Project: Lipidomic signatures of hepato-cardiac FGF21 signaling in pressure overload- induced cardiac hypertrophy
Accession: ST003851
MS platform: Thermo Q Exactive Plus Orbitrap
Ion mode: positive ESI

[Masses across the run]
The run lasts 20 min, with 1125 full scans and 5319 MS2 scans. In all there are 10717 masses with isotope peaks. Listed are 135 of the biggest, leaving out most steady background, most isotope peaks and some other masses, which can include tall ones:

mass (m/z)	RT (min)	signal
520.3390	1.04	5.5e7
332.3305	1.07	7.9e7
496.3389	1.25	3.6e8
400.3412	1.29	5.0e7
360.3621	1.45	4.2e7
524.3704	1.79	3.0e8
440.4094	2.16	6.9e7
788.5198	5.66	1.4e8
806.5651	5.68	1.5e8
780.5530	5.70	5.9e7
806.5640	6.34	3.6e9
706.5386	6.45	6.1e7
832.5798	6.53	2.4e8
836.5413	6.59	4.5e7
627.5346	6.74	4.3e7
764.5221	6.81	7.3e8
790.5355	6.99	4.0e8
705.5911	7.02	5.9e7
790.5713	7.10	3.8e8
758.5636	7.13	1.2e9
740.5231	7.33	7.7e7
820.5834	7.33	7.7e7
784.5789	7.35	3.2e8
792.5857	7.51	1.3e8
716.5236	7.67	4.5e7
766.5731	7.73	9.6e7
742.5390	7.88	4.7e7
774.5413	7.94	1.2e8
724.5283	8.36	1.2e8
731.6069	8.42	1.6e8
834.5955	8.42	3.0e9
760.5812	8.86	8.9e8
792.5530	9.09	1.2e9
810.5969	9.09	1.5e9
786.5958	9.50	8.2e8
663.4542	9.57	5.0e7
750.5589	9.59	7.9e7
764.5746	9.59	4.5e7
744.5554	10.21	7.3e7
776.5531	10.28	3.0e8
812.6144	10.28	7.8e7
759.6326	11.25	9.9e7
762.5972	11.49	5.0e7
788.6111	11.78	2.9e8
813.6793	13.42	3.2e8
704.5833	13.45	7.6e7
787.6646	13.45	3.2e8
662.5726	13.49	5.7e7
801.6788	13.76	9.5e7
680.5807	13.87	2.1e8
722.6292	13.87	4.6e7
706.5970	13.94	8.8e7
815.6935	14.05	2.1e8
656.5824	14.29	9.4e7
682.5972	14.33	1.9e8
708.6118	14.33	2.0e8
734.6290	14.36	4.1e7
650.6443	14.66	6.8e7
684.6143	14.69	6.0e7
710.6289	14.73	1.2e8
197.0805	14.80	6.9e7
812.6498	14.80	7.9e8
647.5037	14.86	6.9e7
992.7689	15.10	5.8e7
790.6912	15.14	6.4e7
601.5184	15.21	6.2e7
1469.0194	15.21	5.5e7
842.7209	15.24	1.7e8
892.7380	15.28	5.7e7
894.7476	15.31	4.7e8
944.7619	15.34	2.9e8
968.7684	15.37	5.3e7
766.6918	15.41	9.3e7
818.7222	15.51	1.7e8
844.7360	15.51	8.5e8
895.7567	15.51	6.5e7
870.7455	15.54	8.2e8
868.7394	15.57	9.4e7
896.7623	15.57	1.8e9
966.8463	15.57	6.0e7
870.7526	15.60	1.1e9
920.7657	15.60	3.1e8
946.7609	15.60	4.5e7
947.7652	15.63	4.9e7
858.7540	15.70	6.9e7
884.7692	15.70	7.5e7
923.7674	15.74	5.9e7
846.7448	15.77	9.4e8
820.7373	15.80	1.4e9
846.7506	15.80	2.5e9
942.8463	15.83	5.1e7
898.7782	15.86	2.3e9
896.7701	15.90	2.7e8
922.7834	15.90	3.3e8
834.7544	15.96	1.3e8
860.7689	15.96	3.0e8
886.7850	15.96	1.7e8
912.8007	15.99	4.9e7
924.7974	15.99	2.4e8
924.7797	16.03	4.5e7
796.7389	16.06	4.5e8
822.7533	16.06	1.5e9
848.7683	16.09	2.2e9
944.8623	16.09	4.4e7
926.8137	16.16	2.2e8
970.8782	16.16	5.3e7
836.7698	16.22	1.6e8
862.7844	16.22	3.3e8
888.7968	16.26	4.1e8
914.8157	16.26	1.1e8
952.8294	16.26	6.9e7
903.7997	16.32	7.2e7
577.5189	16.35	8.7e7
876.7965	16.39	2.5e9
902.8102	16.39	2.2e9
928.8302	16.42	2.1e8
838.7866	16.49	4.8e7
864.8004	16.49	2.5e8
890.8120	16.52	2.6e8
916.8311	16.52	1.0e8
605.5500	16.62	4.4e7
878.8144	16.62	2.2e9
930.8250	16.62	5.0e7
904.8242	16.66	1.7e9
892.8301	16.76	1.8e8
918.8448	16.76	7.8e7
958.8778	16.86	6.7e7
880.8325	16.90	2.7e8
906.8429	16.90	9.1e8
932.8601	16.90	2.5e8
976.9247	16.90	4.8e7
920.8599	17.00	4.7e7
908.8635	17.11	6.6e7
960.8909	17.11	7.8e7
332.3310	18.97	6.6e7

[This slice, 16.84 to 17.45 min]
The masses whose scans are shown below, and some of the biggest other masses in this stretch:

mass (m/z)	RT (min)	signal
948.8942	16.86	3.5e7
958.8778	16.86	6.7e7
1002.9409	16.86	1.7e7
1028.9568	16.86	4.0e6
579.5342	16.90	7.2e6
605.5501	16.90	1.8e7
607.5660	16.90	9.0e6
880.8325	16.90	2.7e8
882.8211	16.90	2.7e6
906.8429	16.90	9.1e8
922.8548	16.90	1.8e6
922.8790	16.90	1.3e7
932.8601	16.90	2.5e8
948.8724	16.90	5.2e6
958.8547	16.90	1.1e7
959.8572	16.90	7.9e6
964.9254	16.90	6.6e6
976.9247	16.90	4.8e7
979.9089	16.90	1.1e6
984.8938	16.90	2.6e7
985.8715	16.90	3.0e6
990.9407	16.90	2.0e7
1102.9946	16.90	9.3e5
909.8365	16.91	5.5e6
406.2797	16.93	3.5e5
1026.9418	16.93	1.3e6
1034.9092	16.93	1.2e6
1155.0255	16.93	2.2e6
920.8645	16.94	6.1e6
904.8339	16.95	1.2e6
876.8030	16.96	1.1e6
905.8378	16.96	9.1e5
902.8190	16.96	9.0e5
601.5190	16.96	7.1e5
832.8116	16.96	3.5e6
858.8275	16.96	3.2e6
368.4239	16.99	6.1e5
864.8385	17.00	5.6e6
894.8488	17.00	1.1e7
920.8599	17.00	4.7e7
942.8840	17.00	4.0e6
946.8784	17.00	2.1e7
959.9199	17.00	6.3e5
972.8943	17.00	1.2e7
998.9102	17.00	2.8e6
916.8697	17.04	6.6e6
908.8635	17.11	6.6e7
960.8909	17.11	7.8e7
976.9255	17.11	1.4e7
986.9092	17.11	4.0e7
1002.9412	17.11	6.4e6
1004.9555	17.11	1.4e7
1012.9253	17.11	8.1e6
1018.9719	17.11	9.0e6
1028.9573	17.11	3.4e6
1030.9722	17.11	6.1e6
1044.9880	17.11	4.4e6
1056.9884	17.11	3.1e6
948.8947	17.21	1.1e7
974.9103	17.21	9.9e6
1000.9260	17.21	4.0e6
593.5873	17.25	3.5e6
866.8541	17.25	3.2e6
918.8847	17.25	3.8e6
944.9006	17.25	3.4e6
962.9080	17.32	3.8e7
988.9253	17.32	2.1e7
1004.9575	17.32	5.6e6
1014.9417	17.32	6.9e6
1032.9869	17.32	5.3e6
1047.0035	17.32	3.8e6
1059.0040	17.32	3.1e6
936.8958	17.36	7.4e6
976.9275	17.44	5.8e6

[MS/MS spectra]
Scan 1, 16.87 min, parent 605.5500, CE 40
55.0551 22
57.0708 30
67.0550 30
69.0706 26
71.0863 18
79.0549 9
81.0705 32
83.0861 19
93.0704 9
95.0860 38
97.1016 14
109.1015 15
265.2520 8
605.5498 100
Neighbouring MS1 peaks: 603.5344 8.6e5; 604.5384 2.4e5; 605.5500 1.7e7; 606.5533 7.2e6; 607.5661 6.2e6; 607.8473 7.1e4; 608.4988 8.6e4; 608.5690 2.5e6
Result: Ion C39H73O4+, likely [M+H-H2O]+ of C39H74O5; structure open. Confidence 0.96. Class: Glycerolipids.
Fragment ions: 55.0551 = C4H7+; 57.0708 = C4H9+; 67.0550 = C5H7+; 69.0706 = C5H9+; 71.0863 = C5H11+; 79.0549 = C6H7+; 81.0705 = C6H9+; 83.0861 = C6H11+; 93.0704 = C7H9+; 95.0860 = C7H11+; 97.1016 = C7H13+; 109.1015 = C8H13+; 265.2520 = C18H33O+; 605.5498 = C39H73O4+ precursor

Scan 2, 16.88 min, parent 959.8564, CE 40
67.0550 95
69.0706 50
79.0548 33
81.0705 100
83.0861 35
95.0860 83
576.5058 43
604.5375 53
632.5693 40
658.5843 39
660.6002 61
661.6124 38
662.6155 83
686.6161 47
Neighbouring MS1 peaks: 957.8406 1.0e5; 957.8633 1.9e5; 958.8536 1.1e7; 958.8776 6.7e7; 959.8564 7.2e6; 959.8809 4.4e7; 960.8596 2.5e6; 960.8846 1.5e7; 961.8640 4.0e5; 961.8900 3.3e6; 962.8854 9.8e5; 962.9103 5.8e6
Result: Small ions: 95.0860 C7H11+, 83.0861 C6H11+, 81.0705 C6H9+, 79.0548 C6H7+, 69.0706 C5H9+, 67.0550 C5H7+. The spectrum may be mixed.

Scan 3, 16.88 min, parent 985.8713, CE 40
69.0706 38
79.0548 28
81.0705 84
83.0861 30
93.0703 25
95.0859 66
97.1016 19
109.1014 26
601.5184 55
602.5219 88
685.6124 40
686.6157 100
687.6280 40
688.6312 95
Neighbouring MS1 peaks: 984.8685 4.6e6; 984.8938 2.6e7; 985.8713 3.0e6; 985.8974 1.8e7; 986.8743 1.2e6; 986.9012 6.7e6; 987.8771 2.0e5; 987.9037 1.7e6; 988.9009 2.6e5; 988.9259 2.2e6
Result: Small ions: 109.1014 C8H13+, 97.1016 C7H13+, 95.0859 C7H11+, 93.0703 C7H9+, 83.0861 C6H11+, 81.0705 C6H9+, 79.0548 C6H7+, 69.0706 C5H9+. The spectrum may be mixed.

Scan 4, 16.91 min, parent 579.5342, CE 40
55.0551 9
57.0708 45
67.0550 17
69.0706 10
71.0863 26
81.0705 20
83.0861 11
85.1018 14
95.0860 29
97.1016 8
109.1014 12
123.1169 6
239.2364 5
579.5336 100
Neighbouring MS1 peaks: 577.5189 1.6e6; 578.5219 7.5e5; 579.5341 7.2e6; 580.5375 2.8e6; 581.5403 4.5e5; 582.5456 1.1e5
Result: Composition C37H71O4+; not identified further. Confidence 1.00. Class: Glycerolipids.
Fragment ions: 55.0551 = C4H7+; 57.0708 = C4H9+; 67.0550 = C5H7+; 69.0706 = C5H9+; 71.0863 = C5H11+; 81.0705 = C6H9+; 83.0861 = C6H11+; 85.1018 = C6H13+; 95.0860 = C7H11+; 97.1016 = C7H13+; 109.1014 = C8H13+; 123.1169 = C9H15+; 239.2364 = C16H31O+; 579.5336 = C37H71O4+ precursor

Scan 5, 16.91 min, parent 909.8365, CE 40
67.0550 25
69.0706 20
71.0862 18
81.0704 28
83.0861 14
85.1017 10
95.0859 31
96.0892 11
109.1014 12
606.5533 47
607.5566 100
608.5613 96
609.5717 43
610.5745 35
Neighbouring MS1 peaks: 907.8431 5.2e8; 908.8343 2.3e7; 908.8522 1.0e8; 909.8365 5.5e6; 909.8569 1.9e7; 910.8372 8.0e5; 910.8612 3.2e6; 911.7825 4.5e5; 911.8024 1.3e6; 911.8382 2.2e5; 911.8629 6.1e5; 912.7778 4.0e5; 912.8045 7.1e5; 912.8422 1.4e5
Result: Small ions: 109.1014 C8H13+, 95.0859 C7H11+, 85.1017 C6H13+, 83.0861 C6H11+, 81.0704 C6H9+, 71.0862 C5H11+, 69.0706 C5H9+, 67.0550 C5H7+. The spectrum may be mixed.

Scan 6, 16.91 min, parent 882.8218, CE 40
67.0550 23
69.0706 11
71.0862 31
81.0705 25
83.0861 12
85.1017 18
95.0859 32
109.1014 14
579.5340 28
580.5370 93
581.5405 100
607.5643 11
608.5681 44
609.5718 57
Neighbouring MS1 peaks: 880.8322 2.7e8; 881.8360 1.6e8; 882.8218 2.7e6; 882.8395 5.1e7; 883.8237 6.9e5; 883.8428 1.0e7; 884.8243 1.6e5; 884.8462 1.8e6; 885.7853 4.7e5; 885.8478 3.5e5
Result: Small ions: 109.1014 C8H13+, 95.0859 C7H11+, 85.1017 C6H13+, 83.0861 C6H11+, 81.0705 C6H9+, 71.0862 C5H11+, 69.0706 C5H9+, 67.0550 C5H7+. The spectrum may be mixed.

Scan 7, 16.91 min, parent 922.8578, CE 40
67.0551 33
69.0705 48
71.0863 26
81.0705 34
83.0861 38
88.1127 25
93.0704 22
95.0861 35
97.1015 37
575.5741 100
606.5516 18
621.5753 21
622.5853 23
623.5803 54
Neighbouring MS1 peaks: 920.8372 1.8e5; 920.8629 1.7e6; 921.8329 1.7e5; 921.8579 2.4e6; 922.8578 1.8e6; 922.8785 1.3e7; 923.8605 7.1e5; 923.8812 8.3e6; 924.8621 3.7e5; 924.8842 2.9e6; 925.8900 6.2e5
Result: Small ions: 97.1015 C7H13+, 95.0861 C7H11+, 93.0704 C7H9+, 88.1127 C5H14N+, 83.0861 C6H11+, 81.0705 C6H9+, 71.0863 C5H11+, 69.0705 C5H9+, 67.0551 C5H7+. The spectrum may be mixed.

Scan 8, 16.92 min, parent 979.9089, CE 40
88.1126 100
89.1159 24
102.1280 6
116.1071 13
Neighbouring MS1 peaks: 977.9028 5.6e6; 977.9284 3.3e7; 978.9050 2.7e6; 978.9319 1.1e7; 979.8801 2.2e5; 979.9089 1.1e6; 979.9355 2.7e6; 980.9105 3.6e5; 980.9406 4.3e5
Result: Small ions: 102.1280 C6H16N+, 88.1126 C5H14N+. The spectrum may be mixed.

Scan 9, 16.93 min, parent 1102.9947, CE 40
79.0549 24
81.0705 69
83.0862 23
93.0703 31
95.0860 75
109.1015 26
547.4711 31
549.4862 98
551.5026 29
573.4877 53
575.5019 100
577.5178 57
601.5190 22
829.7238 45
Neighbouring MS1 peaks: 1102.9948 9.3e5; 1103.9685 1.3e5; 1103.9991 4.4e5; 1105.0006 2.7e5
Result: Small ions: 109.1015 C8H13+, 95.0860 C7H11+, 93.0703 C7H9+, 83.0862 C6H11+, 81.0705 C6H9+, 79.0549 C6H7+.

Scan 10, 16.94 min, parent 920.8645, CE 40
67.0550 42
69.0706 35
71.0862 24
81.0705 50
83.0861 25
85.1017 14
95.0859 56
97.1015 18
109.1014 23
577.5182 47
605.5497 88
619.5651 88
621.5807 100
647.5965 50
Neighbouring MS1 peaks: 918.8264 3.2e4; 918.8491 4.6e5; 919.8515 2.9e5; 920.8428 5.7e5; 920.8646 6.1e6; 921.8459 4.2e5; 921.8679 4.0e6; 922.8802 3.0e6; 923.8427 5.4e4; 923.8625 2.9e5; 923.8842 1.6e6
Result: triacylglycerol; TG 55:1; C58H110O6; [M+NH4]+.
Fragment ions: 67.0550 = C5H7+; 69.0706 = C5H9+; 71.0862 = C5H11+; 81.0705 = C6H9+; 83.0861 = C6H11+; 85.1017 = C6H13+; 95.0859 = C7H11+; 97.1015 = C7H13+; 109.1014 = C8H13+; 577.5182 = C37H69O4+; 605.5497 = C39H73O4+; 619.5651 = C40H75O4+; 621.5807 = C40H77O4+; 647.5965 = C42H79O4+

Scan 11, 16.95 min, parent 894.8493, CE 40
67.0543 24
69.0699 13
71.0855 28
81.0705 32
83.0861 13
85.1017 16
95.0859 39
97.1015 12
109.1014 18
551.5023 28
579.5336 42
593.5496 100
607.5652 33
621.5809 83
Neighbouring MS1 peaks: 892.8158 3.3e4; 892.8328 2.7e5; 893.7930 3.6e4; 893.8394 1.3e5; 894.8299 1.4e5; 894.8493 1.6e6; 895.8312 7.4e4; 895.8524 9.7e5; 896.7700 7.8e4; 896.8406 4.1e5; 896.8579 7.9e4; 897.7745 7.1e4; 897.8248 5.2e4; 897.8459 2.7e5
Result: [M+NH4]+ of TG 53:0, C56H108O6 (rule-based lipid annotation).
Fragment ions: 67.0543 = C5H7+; 69.0699 = C5H9+; 71.0855 = C5H11+; 81.0705 = C6H9+; 83.0861 = C6H11+; 85.1017 = C6H13+; 95.0859 = C7H11+; 97.1015 = C7H13+; 109.1014 = C8H13+; 551.5023 = C35H67O4+; 579.5336 = C37H71O4+; 593.5496 = C38H73O4+; 607.5652 = C39H75O4+; 621.5809 = C40H77O4+

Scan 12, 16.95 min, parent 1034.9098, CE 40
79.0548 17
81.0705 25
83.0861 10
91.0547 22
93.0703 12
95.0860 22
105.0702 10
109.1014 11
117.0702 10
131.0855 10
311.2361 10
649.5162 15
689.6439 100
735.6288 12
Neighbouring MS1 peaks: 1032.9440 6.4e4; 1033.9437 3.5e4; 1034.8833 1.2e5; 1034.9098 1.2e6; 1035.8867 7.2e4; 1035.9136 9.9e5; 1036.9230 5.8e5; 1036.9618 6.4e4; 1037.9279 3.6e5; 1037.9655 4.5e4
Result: Tentative composition C67H120NO6+.
Fragment ions: 79.0548 = C6H7+; 81.0705 = C6H9+; 83.0861 = C6H11+; 91.0547 = C7H7+; 93.0703 = C7H9+; 95.0860 = C7H11+; 105.0702 = C8H9+; 109.1014 = C8H13+; 117.0702 = C9H9+; 131.0855 = C10H11+; 311.2361 = C22H31O+; 689.6439 = C45H85O4+; 735.6288 = C49H83O4+

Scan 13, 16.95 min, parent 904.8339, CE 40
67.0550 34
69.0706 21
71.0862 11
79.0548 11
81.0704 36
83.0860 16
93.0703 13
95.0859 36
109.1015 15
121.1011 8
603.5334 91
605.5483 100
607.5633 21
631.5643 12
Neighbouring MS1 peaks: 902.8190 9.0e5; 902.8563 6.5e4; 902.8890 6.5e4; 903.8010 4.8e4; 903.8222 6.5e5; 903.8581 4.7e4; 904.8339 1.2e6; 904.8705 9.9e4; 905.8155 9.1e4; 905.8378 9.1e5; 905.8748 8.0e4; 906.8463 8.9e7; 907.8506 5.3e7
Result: Level 3: TG 54:2 | C57H106O6 | [M+NH4]+.
Fragment ions: 67.0550 = C5H7+; 69.0706 = C5H9+; 71.0862 = C5H11+; 79.0548 = C6H7+; 81.0704 = C6H9+; 83.0860 = C6H11+; 93.0703 = C7H9+; 95.0859 = C7H11+; 109.1015 = C8H13+; 121.1011 = C9H13+; 603.5334 = C39H71O4+; 631.5643 = C41H75O4+

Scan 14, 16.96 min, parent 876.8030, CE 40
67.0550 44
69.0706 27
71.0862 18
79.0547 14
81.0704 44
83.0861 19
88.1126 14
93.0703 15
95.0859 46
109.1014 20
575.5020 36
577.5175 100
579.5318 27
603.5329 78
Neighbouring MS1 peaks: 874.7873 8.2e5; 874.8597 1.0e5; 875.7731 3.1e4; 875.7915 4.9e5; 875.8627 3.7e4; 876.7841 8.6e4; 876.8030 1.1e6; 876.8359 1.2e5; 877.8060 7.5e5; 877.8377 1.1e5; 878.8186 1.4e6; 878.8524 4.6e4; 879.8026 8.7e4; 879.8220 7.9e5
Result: Composition C55H106NO6+; not identified further. Confidence 1.00. Class: Glycerolipids.
Fragment ions: 67.0550 = C5H7+; 69.0706 = C5H9+; 71.0862 = C5H11+; 79.0547 = C6H7+; 81.0704 = C6H9+; 83.0861 = C6H11+; 93.0703 = C7H9+; 95.0859 = C7H11+; 109.1014 = C8H13+; 575.5020 = C37H67O4+; 577.5175 = C37H69O4+; 603.5329 = C39H71O4+

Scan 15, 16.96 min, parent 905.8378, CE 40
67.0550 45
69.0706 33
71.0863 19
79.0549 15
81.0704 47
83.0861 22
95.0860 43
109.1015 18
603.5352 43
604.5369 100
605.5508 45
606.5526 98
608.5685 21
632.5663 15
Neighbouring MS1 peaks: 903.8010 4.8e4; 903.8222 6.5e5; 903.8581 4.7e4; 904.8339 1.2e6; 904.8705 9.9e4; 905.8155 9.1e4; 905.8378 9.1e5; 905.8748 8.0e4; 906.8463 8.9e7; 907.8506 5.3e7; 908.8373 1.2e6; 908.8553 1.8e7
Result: Composition C57H110NO6+; not identified further. Confidence 0.98. Class: Glycerolipids. What was isolated is the M+1 isotope of that ion.

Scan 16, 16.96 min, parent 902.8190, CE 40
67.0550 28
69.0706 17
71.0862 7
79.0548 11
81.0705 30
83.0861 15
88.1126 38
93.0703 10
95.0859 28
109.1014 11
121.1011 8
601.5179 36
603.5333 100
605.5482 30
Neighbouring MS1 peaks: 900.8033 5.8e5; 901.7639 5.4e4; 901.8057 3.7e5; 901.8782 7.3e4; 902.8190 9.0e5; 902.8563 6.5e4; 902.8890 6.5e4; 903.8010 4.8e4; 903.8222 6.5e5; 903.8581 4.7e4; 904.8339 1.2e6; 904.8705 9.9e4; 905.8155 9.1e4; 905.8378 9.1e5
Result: Composition C57H108NO6+; not identified further. Confidence 1.00. Class: Glycerolipids.
Fragment ions: 67.0550 = C5H7+; 69.0706 = C5H9+; 71.0862 = C5H11+; 79.0548 = C6H7+; 81.0705 = C6H9+; 83.0861 = C6H11+; 93.0703 = C7H9+; 95.0859 = C7H11+; 109.1014 = C8H13+; 121.1011 = C9H13+; 601.5179 = C39H69O4+; 603.5333 = C39H71O4+

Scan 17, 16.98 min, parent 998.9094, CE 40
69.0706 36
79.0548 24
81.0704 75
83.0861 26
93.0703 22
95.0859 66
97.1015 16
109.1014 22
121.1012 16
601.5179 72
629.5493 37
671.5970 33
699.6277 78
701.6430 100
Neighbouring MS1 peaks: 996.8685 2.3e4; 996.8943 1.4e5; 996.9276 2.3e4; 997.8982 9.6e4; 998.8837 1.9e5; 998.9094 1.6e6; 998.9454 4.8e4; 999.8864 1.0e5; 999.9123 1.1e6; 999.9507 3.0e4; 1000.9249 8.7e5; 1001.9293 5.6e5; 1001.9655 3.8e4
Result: [M+NH4]+ of TG 61:4, C64H116O6 (rule-based lipid annotation). Sum composition; the individual chains are not resolved.
Fragment ions: 69.0706 = C5H9+; 79.0548 = C6H7+; 81.0704 = C6H9+; 83.0861 = C6H11+; 93.0703 = C7H9+; 95.0859 = C7H11+; 97.1015 = C7H13+; 109.1014 = C8H13+; 121.1012 = C9H13+; 601.5179 = C39H69O4+; 629.5493 = C41H73O4+; 671.5970 = C44H79O4+; 699.6277 = C46H83O4+; 701.6430 = C46H85O4+

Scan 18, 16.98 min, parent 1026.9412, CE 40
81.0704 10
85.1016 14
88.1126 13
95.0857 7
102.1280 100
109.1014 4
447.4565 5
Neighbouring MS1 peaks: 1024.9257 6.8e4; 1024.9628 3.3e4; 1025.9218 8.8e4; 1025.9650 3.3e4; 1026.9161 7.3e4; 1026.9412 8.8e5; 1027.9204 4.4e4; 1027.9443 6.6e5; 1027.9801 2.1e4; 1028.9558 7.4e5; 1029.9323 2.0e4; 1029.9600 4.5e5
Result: Composition C66H124NO6+; not identified further. Confidence 0.96. Class: Glycerolipids. A better scan would help confirm this.
Fragment ions: 81.0704 = C6H9+; 85.1016 = C6H13+; 95.0857 = C7H11+; 109.1014 = C8H13+; 447.4565 = C31H59O+

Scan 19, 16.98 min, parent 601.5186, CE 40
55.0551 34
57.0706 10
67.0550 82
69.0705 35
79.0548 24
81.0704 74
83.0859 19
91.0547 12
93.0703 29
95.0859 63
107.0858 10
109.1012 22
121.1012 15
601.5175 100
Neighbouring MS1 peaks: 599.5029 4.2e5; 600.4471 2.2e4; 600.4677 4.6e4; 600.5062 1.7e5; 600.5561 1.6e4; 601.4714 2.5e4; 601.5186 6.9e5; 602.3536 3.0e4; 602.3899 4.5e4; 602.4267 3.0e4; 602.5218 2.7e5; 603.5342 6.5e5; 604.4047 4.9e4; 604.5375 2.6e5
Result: Ion C39H69O4+, likely [M+H-H2O]+ of C39H70O5; structure open. Confidence 0.91. Class: Glycerolipids.
Fragment ions: 55.0551 = C4H7+; 57.0706 = C4H9+; 67.0550 = C5H7+; 69.0705 = C5H9+; 79.0548 = C6H7+; 81.0704 = C6H9+; 83.0859 = C6H11+; 91.0547 = C7H7+; 93.0703 = C7H9+; 95.0859 = C7H11+; 107.0858 = C8H11+; 109.1012 = C8H13+; 121.1012 = C9H13+; 601.5175 = C39H69O4+ precursor

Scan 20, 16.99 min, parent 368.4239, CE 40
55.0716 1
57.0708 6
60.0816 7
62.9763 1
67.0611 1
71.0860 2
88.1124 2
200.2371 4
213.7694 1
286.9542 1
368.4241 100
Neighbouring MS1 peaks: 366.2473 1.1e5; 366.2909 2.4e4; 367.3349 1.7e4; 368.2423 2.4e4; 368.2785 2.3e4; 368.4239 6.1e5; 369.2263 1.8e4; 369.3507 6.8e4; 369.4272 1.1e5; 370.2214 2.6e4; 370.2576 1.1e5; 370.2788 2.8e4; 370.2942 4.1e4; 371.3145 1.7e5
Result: Composition C25H54N+; not identified further. Confidence 0.96. Class: Organonitrogen compounds.
Fragment ions: 57.0708 = C4H9+; 60.0816 = C3H10N+; 71.0860 = C5H11+; 88.1124 = C5H14N+; 200.2371 = C13H30N+; 368.4241 = C25H54N+ precursor

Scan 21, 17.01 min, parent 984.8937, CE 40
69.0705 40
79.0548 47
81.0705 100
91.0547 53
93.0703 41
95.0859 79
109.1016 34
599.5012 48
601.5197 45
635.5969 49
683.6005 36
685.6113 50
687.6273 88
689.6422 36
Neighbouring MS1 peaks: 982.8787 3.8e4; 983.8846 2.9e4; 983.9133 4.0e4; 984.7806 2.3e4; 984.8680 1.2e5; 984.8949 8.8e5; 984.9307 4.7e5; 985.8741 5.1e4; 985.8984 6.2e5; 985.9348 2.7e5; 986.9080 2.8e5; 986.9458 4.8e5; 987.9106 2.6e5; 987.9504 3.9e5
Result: Composition C63H118NO6+; not identified further. Confidence 0.99. Class: Glycerolipids.
Fragment ions: 69.0705 = C5H9+; 79.0548 = C6H7+; 81.0705 = C6H9+; 91.0547 = C7H7+; 93.0703 = C7H9+; 95.0859 = C7H11+; 109.1016 = C8H13+; 601.5197 = C39H69O4+; 635.5969 = C41H79O4+; 683.6005 = C45H79O4+; 685.6113 = C45H81O4+; 687.6273 = C45H83O4+; 689.6422 = C45H85O4+

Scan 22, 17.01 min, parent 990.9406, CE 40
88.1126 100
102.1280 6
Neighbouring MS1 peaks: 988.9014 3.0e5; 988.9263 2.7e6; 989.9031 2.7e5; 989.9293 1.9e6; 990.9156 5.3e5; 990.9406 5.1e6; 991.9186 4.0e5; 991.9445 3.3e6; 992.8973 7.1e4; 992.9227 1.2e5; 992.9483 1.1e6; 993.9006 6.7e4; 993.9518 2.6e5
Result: Tentative composition C63H124NO6+. A better scan would help confirm this. Confidence 0.82.

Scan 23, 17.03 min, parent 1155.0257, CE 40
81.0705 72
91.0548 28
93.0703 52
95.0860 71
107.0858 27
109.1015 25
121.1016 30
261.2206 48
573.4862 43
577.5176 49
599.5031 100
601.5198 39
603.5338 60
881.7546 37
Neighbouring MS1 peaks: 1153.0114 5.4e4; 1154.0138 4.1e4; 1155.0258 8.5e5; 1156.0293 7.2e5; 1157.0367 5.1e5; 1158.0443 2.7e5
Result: Composition C73H136NO8+; not identified further. Confidence 0.92. Class: Glycerolipids.
Fragment ions: 81.0705 = C6H9+; 91.0548 = C7H7+; 93.0703 = C7H9+; 95.0860 = C7H11+; 107.0858 = C8H11+; 109.1015 = C8H13+; 121.1016 = C9H13+; 261.2206 = C18H29O+; 881.7546 = C56H99NO6+•

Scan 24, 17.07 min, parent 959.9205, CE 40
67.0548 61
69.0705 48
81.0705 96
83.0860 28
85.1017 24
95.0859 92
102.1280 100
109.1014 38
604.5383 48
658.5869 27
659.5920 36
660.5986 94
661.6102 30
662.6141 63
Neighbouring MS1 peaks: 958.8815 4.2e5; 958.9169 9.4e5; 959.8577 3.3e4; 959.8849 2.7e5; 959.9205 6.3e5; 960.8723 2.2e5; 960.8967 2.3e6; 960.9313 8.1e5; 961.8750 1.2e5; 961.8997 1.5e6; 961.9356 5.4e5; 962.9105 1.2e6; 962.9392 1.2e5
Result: Small ions: 109.1014 C8H13+, 102.1280 C6H16N+, 95.0859 C7H11+, 85.1017 C6H13+, 83.0860 C6H11+, 81.0705 C6H9+, 69.0705 C5H9+, 67.0548 C5H7+.

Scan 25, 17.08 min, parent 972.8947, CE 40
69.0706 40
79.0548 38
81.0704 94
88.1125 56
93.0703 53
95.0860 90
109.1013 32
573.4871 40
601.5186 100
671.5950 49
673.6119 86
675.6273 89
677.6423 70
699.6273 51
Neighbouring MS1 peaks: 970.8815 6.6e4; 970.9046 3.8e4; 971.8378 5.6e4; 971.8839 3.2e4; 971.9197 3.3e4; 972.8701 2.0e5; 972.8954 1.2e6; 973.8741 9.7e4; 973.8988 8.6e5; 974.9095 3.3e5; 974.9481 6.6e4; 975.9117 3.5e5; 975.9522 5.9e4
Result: Composition C62H118NO6+; not identified further. Confidence 0.99. Class: Glycerolipids.
Fragment ions: 69.0706 = C5H9+; 79.0548 = C6H7+; 81.0704 = C6H9+; 93.0703 = C7H9+; 95.0860 = C7H11+; 109.1013 = C8H13+; 573.4871 = C37H65O4+; 601.5186 = C39H69O4+; 673.6119 = C44H81O4+; 675.6273 = C44H83O4+; 677.6423 = C44H85O4+; 699.6273 = C46H83O4+

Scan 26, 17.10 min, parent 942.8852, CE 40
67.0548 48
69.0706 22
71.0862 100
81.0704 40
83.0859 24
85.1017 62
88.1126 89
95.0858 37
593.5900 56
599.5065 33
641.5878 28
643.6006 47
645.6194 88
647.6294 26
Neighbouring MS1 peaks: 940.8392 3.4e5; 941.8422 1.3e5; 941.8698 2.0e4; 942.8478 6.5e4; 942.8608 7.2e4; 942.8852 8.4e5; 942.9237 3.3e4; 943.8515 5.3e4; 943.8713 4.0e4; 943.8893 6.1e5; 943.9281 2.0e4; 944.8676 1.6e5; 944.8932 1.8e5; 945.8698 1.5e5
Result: Composition C61H116NO5+; not identified further. This ion alone may not settle the call. Confidence 0.91.
Fragment ions: 67.0548 = C5H7+; 69.0706 = C5H9+; 71.0862 = C5H11+; 81.0704 = C6H9+; 83.0859 = C6H11+; 85.1017 = C6H13+; 88.1126 = C5H14N+; 95.0858 = C7H11+; 593.5900 = C39H77O3+; 641.5878 = C43H77O3+; 643.6006 = C43H79O3+; 645.6194 = C43H81O3+

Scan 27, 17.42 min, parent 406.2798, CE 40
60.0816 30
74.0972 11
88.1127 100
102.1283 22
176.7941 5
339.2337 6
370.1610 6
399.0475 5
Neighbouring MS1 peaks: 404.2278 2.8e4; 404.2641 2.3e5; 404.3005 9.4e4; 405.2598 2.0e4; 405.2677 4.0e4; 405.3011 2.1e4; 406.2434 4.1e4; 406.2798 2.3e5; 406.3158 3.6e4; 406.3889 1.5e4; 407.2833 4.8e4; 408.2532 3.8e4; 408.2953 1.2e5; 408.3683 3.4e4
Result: Small ions: 102.1283 C6H16N+, 88.1127 C5H14N+, 74.0972 C4H12N+, 60.0816 C3H10N+. Tentative formulas, best first: C20H40NO7+, score 0.73.

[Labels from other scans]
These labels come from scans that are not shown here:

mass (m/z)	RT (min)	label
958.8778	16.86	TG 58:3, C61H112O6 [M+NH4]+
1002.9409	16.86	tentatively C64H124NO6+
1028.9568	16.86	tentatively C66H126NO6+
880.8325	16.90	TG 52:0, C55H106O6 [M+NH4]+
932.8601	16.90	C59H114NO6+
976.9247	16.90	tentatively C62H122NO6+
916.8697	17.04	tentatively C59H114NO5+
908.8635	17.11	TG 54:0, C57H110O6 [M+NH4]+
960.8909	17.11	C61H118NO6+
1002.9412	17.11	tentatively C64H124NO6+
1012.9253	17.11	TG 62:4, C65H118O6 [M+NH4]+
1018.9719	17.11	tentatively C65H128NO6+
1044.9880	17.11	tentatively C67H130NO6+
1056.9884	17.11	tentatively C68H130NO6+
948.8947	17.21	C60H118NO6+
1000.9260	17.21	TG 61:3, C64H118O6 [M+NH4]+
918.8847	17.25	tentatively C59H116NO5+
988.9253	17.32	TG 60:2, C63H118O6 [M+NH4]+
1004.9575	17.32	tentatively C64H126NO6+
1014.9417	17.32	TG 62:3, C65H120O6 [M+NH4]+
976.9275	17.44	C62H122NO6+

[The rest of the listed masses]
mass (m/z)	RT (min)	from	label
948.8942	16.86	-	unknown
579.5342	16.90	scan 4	C37H71O4+
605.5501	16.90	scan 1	probably C39H74O5 [M+H-H2O]+
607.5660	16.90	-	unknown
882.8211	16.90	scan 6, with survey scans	probably an isotope peak of 880.8325
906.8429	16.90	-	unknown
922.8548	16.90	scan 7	unknown
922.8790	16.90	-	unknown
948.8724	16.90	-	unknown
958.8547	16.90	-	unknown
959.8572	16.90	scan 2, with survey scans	probably an isotope peak of 958.8547
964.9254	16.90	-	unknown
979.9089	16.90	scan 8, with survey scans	probably an isotope peak of 976.8997
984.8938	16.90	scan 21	C63H118NO6+
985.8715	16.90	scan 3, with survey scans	probably an isotope peak of 984.8687
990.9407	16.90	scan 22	tentatively C63H124NO6+
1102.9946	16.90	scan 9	unknown
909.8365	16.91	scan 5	unknown
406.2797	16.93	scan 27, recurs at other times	unknown (perhaps background, or a peak's tail)
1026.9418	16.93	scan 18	probably C66H124NO6+
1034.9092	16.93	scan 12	tentatively C67H120NO6+
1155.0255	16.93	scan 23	C73H136NO8+
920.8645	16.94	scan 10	TG 55:1, C58H110O6 [M+NH4]+
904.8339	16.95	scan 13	TG 54:2, C57H106O6 [M+NH4]+
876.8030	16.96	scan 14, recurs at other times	C55H106NO6+ (perhaps background, or a peak's tail)
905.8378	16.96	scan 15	perhaps an isotope peak of C57H110NO6+
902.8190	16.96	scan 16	C57H108NO6+
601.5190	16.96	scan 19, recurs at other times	probably C39H70O5 [M+H-H2O]+ (perhaps background, or a peak's tail)
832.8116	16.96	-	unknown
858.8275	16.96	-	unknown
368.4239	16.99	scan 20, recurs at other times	C25H54N+ (perhaps background, or a peak's tail)
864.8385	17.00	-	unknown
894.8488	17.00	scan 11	TG 53:0, C56H108O6 [M+NH4]+
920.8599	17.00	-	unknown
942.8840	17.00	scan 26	probably C61H116NO5+
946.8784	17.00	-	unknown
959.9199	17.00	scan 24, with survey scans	probably an isotope peak of 958.9166
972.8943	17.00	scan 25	C62H118NO6+
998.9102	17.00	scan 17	TG 61:4, C64H116O6 [M+NH4]+
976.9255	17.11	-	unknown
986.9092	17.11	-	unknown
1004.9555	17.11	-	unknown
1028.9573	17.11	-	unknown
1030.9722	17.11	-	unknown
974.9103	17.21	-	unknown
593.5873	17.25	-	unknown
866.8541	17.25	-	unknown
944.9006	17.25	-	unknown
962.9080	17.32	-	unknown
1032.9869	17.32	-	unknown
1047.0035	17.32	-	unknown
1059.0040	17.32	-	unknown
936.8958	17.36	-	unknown